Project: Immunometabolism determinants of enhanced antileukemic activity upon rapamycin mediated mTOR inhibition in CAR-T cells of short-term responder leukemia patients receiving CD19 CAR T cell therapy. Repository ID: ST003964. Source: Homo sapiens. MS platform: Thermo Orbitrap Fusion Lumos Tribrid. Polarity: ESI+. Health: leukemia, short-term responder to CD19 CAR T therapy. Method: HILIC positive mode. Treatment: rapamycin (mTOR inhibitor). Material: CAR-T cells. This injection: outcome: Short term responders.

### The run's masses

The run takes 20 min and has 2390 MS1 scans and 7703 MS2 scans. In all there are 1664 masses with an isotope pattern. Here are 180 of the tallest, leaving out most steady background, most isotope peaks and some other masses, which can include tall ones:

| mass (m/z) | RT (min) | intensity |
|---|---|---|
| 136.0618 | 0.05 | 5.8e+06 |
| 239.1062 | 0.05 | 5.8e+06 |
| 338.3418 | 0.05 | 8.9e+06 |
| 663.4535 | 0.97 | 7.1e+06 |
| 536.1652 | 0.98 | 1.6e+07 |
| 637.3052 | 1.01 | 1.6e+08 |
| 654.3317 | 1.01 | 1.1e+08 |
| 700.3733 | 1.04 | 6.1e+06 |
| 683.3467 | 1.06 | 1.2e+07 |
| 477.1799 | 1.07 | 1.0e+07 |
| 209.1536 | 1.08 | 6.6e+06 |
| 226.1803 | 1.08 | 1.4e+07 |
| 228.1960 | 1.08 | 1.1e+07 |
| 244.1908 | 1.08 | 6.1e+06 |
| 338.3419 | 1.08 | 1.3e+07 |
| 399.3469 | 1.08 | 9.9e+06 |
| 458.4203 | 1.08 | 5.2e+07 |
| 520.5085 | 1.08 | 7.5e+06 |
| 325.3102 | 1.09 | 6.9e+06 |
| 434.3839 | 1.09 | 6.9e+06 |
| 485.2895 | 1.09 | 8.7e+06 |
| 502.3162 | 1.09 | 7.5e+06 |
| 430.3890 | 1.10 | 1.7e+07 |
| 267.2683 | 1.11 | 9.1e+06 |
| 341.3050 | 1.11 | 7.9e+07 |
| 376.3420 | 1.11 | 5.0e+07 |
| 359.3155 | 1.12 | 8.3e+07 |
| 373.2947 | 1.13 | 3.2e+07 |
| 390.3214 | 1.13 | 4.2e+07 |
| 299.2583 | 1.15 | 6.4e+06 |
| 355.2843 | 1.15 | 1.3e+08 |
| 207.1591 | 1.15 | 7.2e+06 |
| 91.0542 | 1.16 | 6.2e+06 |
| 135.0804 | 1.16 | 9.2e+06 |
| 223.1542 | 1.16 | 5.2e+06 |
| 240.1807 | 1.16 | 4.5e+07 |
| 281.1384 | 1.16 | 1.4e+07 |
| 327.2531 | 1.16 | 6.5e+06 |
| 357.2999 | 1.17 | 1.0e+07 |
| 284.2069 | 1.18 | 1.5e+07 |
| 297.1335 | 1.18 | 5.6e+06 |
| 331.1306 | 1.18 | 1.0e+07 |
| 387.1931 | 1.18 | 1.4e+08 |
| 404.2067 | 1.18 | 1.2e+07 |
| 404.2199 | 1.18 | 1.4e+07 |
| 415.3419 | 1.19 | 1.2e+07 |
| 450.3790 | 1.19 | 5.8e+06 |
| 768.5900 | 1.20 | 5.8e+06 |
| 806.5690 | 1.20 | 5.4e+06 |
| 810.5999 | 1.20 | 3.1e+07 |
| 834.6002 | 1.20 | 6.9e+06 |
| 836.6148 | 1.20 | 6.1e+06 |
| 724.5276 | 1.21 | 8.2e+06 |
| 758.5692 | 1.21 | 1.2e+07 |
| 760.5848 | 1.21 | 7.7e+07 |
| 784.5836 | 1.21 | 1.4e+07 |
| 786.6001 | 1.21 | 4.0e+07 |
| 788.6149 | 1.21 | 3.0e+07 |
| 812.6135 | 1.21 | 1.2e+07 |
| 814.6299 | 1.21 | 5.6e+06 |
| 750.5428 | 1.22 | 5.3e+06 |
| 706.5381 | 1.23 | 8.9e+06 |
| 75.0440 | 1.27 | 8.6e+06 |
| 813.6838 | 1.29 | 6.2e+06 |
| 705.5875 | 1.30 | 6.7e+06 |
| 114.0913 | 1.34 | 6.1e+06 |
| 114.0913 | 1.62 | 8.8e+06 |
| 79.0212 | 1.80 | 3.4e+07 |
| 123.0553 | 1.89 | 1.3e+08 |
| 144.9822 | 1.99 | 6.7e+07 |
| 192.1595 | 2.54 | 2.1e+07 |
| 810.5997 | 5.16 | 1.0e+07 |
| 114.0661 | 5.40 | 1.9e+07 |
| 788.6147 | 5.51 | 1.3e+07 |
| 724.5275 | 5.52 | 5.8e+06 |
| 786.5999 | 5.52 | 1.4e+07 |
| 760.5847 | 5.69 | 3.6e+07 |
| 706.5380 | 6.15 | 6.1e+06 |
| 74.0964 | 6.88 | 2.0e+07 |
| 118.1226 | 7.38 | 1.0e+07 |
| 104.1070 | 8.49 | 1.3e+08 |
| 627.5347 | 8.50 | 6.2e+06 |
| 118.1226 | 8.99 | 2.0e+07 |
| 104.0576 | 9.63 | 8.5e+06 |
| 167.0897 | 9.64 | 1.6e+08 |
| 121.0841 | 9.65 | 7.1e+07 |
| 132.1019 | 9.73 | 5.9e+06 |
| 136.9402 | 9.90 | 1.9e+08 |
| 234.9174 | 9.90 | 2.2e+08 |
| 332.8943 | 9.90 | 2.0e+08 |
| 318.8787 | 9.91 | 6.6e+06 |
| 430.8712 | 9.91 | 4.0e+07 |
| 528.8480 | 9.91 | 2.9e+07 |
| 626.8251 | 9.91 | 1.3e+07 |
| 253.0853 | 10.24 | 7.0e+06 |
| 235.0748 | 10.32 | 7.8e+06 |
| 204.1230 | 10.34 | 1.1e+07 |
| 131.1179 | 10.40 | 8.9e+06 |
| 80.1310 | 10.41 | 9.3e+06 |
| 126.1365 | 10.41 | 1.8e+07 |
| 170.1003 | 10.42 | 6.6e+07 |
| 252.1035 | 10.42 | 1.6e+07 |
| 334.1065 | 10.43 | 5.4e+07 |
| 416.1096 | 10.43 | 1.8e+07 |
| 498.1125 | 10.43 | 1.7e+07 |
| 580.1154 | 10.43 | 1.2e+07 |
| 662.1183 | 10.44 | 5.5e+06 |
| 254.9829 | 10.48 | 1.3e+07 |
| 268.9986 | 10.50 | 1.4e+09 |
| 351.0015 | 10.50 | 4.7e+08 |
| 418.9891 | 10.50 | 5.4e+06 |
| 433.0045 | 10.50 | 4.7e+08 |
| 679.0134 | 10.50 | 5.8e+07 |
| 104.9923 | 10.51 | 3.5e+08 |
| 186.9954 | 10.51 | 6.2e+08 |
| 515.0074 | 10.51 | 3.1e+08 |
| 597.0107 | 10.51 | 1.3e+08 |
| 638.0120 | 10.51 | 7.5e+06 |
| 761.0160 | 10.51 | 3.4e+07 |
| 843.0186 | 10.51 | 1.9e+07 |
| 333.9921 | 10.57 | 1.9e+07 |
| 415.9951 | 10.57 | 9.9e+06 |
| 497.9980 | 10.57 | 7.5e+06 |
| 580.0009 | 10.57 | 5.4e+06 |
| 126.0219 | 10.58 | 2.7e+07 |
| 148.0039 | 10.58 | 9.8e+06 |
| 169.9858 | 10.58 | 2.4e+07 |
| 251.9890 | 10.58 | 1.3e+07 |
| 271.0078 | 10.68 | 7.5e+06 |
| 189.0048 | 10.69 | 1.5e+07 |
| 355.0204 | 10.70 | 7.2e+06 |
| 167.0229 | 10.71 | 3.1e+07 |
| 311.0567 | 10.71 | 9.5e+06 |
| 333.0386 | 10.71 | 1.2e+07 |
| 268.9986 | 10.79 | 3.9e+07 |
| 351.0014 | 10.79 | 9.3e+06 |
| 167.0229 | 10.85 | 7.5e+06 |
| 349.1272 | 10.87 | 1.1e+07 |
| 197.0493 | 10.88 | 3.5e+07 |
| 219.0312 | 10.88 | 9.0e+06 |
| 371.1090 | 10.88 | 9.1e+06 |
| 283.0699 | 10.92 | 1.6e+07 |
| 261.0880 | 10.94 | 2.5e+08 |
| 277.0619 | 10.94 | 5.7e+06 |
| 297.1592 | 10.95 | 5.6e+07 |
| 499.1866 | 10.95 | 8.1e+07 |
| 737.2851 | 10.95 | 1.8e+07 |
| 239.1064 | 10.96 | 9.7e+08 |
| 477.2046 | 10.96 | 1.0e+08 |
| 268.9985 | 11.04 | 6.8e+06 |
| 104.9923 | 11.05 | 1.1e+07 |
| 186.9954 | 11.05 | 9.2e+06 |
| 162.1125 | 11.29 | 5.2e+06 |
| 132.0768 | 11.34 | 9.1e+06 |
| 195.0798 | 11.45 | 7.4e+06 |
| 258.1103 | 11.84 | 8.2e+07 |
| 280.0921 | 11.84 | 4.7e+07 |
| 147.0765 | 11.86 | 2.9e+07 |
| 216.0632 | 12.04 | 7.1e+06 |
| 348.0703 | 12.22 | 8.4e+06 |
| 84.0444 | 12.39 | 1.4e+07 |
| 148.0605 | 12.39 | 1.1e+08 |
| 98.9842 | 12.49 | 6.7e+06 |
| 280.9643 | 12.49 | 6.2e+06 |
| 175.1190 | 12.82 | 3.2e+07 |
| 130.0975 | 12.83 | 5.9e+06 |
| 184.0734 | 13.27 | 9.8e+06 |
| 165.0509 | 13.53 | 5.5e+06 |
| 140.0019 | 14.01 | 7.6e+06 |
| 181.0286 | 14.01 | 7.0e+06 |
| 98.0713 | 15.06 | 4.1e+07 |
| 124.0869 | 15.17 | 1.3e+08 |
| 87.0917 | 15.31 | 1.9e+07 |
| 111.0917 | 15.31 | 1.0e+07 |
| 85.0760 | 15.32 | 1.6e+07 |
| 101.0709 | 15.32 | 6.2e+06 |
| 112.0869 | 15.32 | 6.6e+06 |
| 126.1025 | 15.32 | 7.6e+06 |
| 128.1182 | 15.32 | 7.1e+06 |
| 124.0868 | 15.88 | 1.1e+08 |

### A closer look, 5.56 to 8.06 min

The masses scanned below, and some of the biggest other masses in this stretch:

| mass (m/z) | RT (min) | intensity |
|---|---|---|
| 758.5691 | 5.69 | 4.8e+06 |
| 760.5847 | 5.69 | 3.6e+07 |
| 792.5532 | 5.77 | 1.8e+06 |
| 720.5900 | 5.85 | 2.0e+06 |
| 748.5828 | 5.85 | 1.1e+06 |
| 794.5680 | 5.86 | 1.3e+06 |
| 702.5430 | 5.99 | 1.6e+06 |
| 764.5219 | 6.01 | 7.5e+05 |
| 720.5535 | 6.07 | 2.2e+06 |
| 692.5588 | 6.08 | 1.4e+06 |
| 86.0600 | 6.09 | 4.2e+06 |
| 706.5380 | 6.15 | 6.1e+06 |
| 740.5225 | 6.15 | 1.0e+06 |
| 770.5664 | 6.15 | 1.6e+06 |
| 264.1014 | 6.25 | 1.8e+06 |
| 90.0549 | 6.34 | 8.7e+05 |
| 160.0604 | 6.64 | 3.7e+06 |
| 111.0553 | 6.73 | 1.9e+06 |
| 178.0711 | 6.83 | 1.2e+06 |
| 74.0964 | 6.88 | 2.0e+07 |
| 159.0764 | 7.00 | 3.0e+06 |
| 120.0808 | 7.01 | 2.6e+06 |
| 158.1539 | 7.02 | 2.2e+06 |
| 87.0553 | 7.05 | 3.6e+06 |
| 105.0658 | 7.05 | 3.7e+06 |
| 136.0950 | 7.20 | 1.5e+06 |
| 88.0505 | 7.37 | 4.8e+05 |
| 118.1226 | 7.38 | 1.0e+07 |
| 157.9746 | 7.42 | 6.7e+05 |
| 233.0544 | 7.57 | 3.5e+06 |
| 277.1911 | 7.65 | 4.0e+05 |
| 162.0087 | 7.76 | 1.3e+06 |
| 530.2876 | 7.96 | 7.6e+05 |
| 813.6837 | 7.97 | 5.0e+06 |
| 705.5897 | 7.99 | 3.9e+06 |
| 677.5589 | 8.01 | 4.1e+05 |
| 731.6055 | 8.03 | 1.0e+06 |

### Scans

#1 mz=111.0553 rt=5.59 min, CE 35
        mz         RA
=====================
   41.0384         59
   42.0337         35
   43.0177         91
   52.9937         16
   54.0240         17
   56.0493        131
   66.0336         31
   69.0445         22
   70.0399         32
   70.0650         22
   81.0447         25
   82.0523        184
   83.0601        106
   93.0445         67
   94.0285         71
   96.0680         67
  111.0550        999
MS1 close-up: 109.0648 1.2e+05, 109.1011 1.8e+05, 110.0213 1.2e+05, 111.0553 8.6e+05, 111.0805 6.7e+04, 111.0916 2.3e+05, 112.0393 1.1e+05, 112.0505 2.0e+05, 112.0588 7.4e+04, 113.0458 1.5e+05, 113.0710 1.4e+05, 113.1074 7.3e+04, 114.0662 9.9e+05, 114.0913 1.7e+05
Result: Ion C5H7N2O+, likely [M+H]+ of C5H6N2O; structure open.
Annotated peaks:
  111.0550 = precursor
  94.0285 = C5H4NO+ (loss of NH3)
  93.0445 = C5H5N2+ (loss of H2O)
  83.0601 = C4H7N2+ (loss of CO)
  81.0447 = C4H5N2+ (loss of CH2O)
  69.0445 = C3H5N2+ (loss of C2H2O)
  66.0336 = C4H4N+ (loss of CH3NO)
  56.0493 = C3H6N+ (loss of C2HNO)
  43.0177 = C2H3O+ (loss of C3H4N2)
  42.0337 = C2H4N+ (loss of C3H3NO)
  41.0384 = C3H5+ (loss of C2H2N2O)
Chance of each structure for C5H6N2O [M+H]+:
  2-amino-3-hydroxypyridine, Nc1ncccc1O: 0.30
  3-Hydroxy-4-aminopyridine, Nc1ccncc1O: 0.11
  3-amino-1H-pyridin-2-one, Nc1ccc[nH]c1=O: 0.03
  something else: 0.56

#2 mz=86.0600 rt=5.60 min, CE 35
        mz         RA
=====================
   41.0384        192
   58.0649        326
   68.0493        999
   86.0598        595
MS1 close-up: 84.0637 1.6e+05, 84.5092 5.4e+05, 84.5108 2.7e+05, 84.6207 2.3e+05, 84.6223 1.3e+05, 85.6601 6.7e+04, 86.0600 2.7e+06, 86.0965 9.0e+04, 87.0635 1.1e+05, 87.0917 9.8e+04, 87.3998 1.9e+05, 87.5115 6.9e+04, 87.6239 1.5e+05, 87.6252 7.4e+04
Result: Ion C4H8NO+, likely [M+H]+ of C4H7NO; structure open.
Annotated peaks:
  86.0598 = precursor
  68.0493 = C4H6N+ (loss of H2O)
  58.0649 = C3H8N+ (loss of CO)
  41.0384 = C3H5+ (loss of CH3NO)

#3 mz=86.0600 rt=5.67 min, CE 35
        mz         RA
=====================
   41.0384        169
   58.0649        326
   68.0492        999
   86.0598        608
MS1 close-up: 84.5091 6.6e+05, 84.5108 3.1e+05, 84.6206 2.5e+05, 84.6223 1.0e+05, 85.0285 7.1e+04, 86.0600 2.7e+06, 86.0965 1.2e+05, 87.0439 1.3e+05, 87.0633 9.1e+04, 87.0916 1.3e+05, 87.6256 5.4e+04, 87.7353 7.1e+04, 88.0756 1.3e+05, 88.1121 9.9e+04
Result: Ion C4H8NO+, likely [M+H]+ of C4H7NO; structure open.
Annotated peaks:
  86.0598 = precursor
  68.0492 = C4H6N+ (loss of H2O)
  58.0649 = C3H8N+ (loss of CO)
  41.0384 = C3H5+ (loss of CH3NO)

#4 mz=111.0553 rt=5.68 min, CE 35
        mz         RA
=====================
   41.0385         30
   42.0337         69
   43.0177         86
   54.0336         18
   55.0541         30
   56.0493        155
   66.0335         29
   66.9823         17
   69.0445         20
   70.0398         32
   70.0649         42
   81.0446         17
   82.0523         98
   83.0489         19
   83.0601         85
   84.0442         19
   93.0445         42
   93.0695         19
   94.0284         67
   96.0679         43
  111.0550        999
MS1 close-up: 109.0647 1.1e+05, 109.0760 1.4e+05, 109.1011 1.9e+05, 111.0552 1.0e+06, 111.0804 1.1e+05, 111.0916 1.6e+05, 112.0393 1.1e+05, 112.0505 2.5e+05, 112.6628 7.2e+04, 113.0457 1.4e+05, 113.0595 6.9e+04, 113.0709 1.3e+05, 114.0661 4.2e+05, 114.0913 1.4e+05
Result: Ion C5H7N2O+, likely [M+H]+ of C5H6N2O; structure open.
Annotated peaks:
  111.0550 = precursor
  94.0284 = C5H4NO+ (loss of NH3)
  93.0445 = C5H5N2+ (loss of H2O)
  84.0442 = C4H6NO+ (loss of HCN)
  83.0601 = C4H7N2+ (loss of CO)
  81.0446 = C4H5N2+ (loss of CH2O)
  69.0445 = C3H5N2+ (loss of C2H2O)
  66.0335 = C4H4N+ (loss of CH3NO)
  56.0493 = C3H6N+ (loss of C2HNO)
  55.0541 = C4H7+ (loss of CN2O)
  54.0336 = C3H4N+ (loss of C2H3NO)
  43.0177 = C2H3O+ (loss of C3H4N2)
  42.0337 = C2H4N+ (loss of C3H3NO)
  41.0385 = C3H5+ (loss of C2H2N2O)
Chance of each structure for C5H6N2O [M+H]+:
  2-amino-3-hydroxypyridine, Nc1ncccc1O: 0.30
  3-Hydroxy-4-aminopyridine, Nc1ccncc1O: 0.11
  3-amino-1H-pyridin-2-one, Nc1ccc[nH]c1=O: 0.03
  something else: 0.56

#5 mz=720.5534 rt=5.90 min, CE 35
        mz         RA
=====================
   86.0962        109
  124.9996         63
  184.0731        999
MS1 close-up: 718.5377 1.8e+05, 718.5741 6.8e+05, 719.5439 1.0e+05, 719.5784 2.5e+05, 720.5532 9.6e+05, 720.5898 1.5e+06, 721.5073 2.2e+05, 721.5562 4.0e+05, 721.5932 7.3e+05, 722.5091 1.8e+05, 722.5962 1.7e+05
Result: Composition C39H79NO8P+; not identified further.
Annotated peaks:
  184.0731 = C5H15NO4P+
  124.9996 = C2H6O4P+
  86.0962 = C5H12N+

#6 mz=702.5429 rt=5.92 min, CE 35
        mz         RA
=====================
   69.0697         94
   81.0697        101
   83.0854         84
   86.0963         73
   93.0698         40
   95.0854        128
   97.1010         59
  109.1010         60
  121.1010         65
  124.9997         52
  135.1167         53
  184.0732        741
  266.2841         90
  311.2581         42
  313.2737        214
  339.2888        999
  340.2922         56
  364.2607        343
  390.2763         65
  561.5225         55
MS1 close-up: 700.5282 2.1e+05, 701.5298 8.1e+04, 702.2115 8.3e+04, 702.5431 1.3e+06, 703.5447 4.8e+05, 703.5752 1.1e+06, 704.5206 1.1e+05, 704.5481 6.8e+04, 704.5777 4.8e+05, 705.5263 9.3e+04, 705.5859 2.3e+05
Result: Composition C39H77NO7P+; not identified further. Likely class: Glycerophospholipids.
Annotated peaks:
  561.5225 = C37H69O3+
  390.2763 = C20H41NO4P+
  364.2607 = C18H39NO4P+
  339.2888 = C21H39O3+
  313.2737 = C19H37O3+
  311.2581 = C19H35O3+
  266.2841 = C18H36N+
  184.0732 = C5H15NO4P+
  135.1167 = C10H15+
  124.9997 = C2H6O4P+
  121.1010 = C9H13+
  109.1010 = C8H13+
  97.1010 = C7H13+
  95.0854 = C7H11+
  93.0698 = C7H9+
  86.0963 = C5H12N+
  83.0854 = C6H11+
  81.0697 = C6H9+
  69.0697 = C5H9+

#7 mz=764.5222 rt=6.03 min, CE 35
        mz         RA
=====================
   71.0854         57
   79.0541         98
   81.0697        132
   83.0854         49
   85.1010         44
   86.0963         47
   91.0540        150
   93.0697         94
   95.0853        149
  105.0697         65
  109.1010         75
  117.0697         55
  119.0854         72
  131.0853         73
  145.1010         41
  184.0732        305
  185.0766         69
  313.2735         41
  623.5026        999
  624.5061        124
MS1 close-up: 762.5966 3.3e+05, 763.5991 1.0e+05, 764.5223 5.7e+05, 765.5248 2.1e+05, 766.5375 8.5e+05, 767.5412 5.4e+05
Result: Composition C43H75NO8P+; not identified further.
Annotated peaks:
  623.5026 = C41H67O4+
  313.2735 = C19H37O3+
  184.0732 = C5H15NO4P+
  145.1010 = C11H13+
  131.0853 = C10H11+
  119.0854 = C9H11+
  117.0697 = C9H9+
  109.1010 = C8H13+
  105.0697 = C8H9+
  95.0853 = C7H11+
  93.0697 = C7H9+
  91.0540 = C7H7+
  86.0963 = C5H12N+
  85.1010 = C6H13+
  83.0854 = C6H11+
  81.0697 = C6H9+
  79.0541 = C6H7+
  71.0854 = C5H11+

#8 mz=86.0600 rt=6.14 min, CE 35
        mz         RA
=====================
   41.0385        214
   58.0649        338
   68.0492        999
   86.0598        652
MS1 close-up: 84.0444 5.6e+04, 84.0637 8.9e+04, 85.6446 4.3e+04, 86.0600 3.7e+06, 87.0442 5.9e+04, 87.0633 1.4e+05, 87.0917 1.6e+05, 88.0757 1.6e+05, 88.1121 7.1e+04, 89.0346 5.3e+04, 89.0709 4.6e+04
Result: Ion C4H8NO+, likely [M+H]+ of C4H7NO; structure open.
Annotated peaks:
  86.0598 = precursor
  68.0492 = C4H6N+ (loss of H2O)
  58.0649 = C3H8N+ (loss of CO)
  41.0385 = C3H5+ (loss of CH3NO)

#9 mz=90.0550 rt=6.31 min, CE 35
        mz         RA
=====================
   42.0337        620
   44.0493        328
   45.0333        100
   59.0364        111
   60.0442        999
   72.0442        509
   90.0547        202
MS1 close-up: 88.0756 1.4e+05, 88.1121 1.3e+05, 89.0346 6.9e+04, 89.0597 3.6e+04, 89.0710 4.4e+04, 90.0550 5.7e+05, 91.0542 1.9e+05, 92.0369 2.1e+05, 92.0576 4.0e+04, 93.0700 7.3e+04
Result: Ion C3H8NO2+, likely [M+H]+ of C3H7NO2; structure open.
Annotated peaks:
  90.0547 = precursor
  72.0442 = C3H6NO+ (loss of H2O)
  60.0442 = C2H6NO+ (loss of CH2O)
  45.0333 = C2H5O+ (loss of CH3NO)
  44.0493 = C2H6N+ (loss of CH2O2)
  42.0337 = C2H4N+ (loss of CH4O2)
Chance of each structure for C3H7NO2 [M+H]+:
  2-amino-3-hydroxypropanal, NC(C=O)CO: 0.18
  something else: 0.82

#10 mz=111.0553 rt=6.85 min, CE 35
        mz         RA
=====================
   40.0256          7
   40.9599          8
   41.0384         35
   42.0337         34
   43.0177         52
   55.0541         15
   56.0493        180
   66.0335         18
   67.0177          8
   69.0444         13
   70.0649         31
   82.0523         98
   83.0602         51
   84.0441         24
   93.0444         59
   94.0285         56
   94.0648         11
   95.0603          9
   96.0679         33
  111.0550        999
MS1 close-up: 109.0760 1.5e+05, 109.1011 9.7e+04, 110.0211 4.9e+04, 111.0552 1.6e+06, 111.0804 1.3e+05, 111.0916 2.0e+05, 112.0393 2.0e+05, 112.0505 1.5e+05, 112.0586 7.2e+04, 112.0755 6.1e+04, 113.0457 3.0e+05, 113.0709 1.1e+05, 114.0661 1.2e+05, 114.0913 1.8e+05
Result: Composition C5H7N2O+; not identified further. Possibly formed in the source.
Annotated peaks:
  111.0550 = precursor
  94.0285 = C5H4NO+ (loss of NH3)
  93.0444 = C5H5N2+ (loss of H2O)
  84.0441 = C4H6NO+ (loss of HCN)
  83.0602 = C4H7N2+ (loss of CO)
  69.0444 = C3H5N2+ (loss of C2H2O)
  67.0177 = C4H3O+ (loss of CH4N2)
  66.0335 = C4H4N+ (loss of CH3NO)
  56.0493 = C3H6N+ (loss of C2HNO)
  55.0541 = C4H7+ (loss of CN2O)
  43.0177 = C2H3O+ (loss of C3H4N2)
  42.0337 = C2H4N+ (loss of C3H3NO)
  41.0384 = C3H5+ (loss of C2H2N2O)

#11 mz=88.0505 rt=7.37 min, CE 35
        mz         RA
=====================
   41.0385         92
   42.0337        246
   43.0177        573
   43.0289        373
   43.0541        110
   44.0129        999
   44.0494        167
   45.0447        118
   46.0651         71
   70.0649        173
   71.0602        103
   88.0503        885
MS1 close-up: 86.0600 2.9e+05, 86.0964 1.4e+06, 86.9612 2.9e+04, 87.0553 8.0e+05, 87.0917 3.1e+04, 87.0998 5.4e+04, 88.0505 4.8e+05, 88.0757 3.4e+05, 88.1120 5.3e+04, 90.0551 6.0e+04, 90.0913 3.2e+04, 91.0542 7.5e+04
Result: Ion C2H6N3O+, likely [M+H]+ of C2H5N3O; structure open.
Annotated peaks:
  88.0503 = precursor
  44.0129 = CH2NO+ (loss of CH4N2)
Chance of each structure for C2H5N3O [M+H]+:
  CN=NC(N)=O (in silico): 0.11
  2-diazenylacetamide, N=NCC(N)=O: 0.07
  something else: 0.82

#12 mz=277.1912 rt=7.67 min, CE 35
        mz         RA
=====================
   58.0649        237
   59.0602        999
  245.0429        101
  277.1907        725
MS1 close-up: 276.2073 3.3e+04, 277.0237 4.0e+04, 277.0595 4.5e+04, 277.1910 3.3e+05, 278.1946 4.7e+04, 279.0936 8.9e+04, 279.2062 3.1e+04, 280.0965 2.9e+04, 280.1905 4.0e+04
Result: Tentative composition C16H25N2O2+.
Annotated peaks:
  277.1907 = precursor
  59.0602 = C2H7N2+
  58.0649 = C3H8N+

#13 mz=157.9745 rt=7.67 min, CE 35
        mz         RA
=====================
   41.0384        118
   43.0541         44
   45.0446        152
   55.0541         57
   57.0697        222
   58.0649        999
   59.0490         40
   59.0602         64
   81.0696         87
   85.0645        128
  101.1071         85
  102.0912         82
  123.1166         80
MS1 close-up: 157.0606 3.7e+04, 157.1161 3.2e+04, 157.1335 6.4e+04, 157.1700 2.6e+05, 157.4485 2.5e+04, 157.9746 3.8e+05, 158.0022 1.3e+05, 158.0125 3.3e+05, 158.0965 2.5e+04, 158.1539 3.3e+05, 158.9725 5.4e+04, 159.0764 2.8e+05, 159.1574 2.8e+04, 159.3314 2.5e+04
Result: Formula: undetermined. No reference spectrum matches. The spectrum may be mixed.

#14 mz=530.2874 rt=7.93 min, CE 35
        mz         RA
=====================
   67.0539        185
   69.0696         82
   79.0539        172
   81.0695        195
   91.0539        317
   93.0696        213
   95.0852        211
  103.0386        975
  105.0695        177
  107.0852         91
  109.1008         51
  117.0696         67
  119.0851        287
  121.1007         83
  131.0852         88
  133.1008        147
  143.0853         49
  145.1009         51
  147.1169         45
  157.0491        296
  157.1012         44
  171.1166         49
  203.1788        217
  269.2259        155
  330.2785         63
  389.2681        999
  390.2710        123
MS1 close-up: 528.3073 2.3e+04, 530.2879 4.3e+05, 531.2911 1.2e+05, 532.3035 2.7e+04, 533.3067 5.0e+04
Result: Composition C26H45NO8P+; not identified further. Likely class: Glycerophospholipids.
Annotated peaks:
  389.2681 = C24H37O4+
  330.2785 = C22H36NO+
  269.2259 = C20H29+
  203.1788 = C15H23+
  171.1166 = C13H15+
  157.1012 = C12H13+
  157.0491 = C7H9O4+
  147.1169 = C11H15+
  145.1009 = C11H13+
  143.0853 = C11H11+
  133.1008 = C10H13+
  131.0852 = C10H11+
  121.1007 = C9H13+
  119.0851 = C9H11+
  117.0696 = C9H9+
  109.1008 = C8H13+
  107.0852 = C8H11+
  105.0695 = C8H9+
  103.0386 = C4H7O3+
  95.0852 = C7H11+
  93.0696 = C7H9+
  91.0539 = C7H7+
  81.0695 = C6H9+
  79.0539 = C6H7+
  69.0696 = C5H9+
  67.0539 = C5H7+

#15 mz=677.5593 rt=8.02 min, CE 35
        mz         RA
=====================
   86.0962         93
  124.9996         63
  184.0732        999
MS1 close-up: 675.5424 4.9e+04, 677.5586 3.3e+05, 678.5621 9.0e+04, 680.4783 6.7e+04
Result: [M+H]+ of SM 32:0;O2, C37H77N2O6P (rule-based lipid annotation).
Annotated peaks:
  184.0732 = C5H15NO4P+
  124.9996 = C2H6O4P+
  86.0962 = C5H12N+

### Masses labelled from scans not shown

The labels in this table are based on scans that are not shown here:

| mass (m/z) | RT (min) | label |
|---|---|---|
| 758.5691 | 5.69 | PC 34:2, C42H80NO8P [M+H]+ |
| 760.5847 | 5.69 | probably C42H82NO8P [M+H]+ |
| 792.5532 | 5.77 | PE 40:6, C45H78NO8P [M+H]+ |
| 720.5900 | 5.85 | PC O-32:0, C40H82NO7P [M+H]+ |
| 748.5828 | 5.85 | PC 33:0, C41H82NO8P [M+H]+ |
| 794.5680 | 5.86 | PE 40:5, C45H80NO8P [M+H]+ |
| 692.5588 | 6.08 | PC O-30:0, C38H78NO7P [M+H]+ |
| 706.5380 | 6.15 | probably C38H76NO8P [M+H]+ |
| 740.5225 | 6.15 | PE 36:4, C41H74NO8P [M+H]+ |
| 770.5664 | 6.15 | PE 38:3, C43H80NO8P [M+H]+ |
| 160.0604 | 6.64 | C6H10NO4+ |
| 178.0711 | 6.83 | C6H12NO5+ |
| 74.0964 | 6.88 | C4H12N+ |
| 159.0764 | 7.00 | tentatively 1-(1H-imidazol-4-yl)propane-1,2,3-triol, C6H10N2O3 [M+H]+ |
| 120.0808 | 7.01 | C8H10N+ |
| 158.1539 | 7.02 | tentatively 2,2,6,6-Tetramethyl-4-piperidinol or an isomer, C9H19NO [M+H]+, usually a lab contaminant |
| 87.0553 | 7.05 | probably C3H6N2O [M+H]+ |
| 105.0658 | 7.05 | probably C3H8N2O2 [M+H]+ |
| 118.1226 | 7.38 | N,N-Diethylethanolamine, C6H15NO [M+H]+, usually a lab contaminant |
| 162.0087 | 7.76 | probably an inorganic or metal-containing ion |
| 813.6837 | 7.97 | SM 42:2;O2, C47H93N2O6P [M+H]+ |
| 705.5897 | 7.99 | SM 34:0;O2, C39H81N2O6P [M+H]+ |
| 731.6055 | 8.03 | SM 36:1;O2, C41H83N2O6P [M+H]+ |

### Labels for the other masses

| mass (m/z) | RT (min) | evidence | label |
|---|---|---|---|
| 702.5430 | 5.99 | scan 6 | C39H77NO7P+ |
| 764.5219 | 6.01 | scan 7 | C43H75NO8P+ |
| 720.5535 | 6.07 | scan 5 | C39H79NO8P+ |
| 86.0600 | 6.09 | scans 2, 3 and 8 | probably C4H7NO [M+H]+ |
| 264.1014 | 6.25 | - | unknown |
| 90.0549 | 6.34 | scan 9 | probably C3H7NO2 [M+H]+ |
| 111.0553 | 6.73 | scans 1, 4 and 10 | probably C5H6N2O [M+H]+ |
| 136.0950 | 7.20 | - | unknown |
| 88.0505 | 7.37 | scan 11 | probably C2H5N3O [M+H]+ |
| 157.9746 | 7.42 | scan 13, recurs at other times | unknown (perhaps background, or a peak's tail) |
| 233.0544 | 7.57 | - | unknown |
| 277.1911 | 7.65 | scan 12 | tentatively C16H25N2O2+ |
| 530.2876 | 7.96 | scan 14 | C26H45NO8P+ |
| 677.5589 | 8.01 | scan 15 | SM 32:0;O2, C37H77N2O6P [M+H]+ |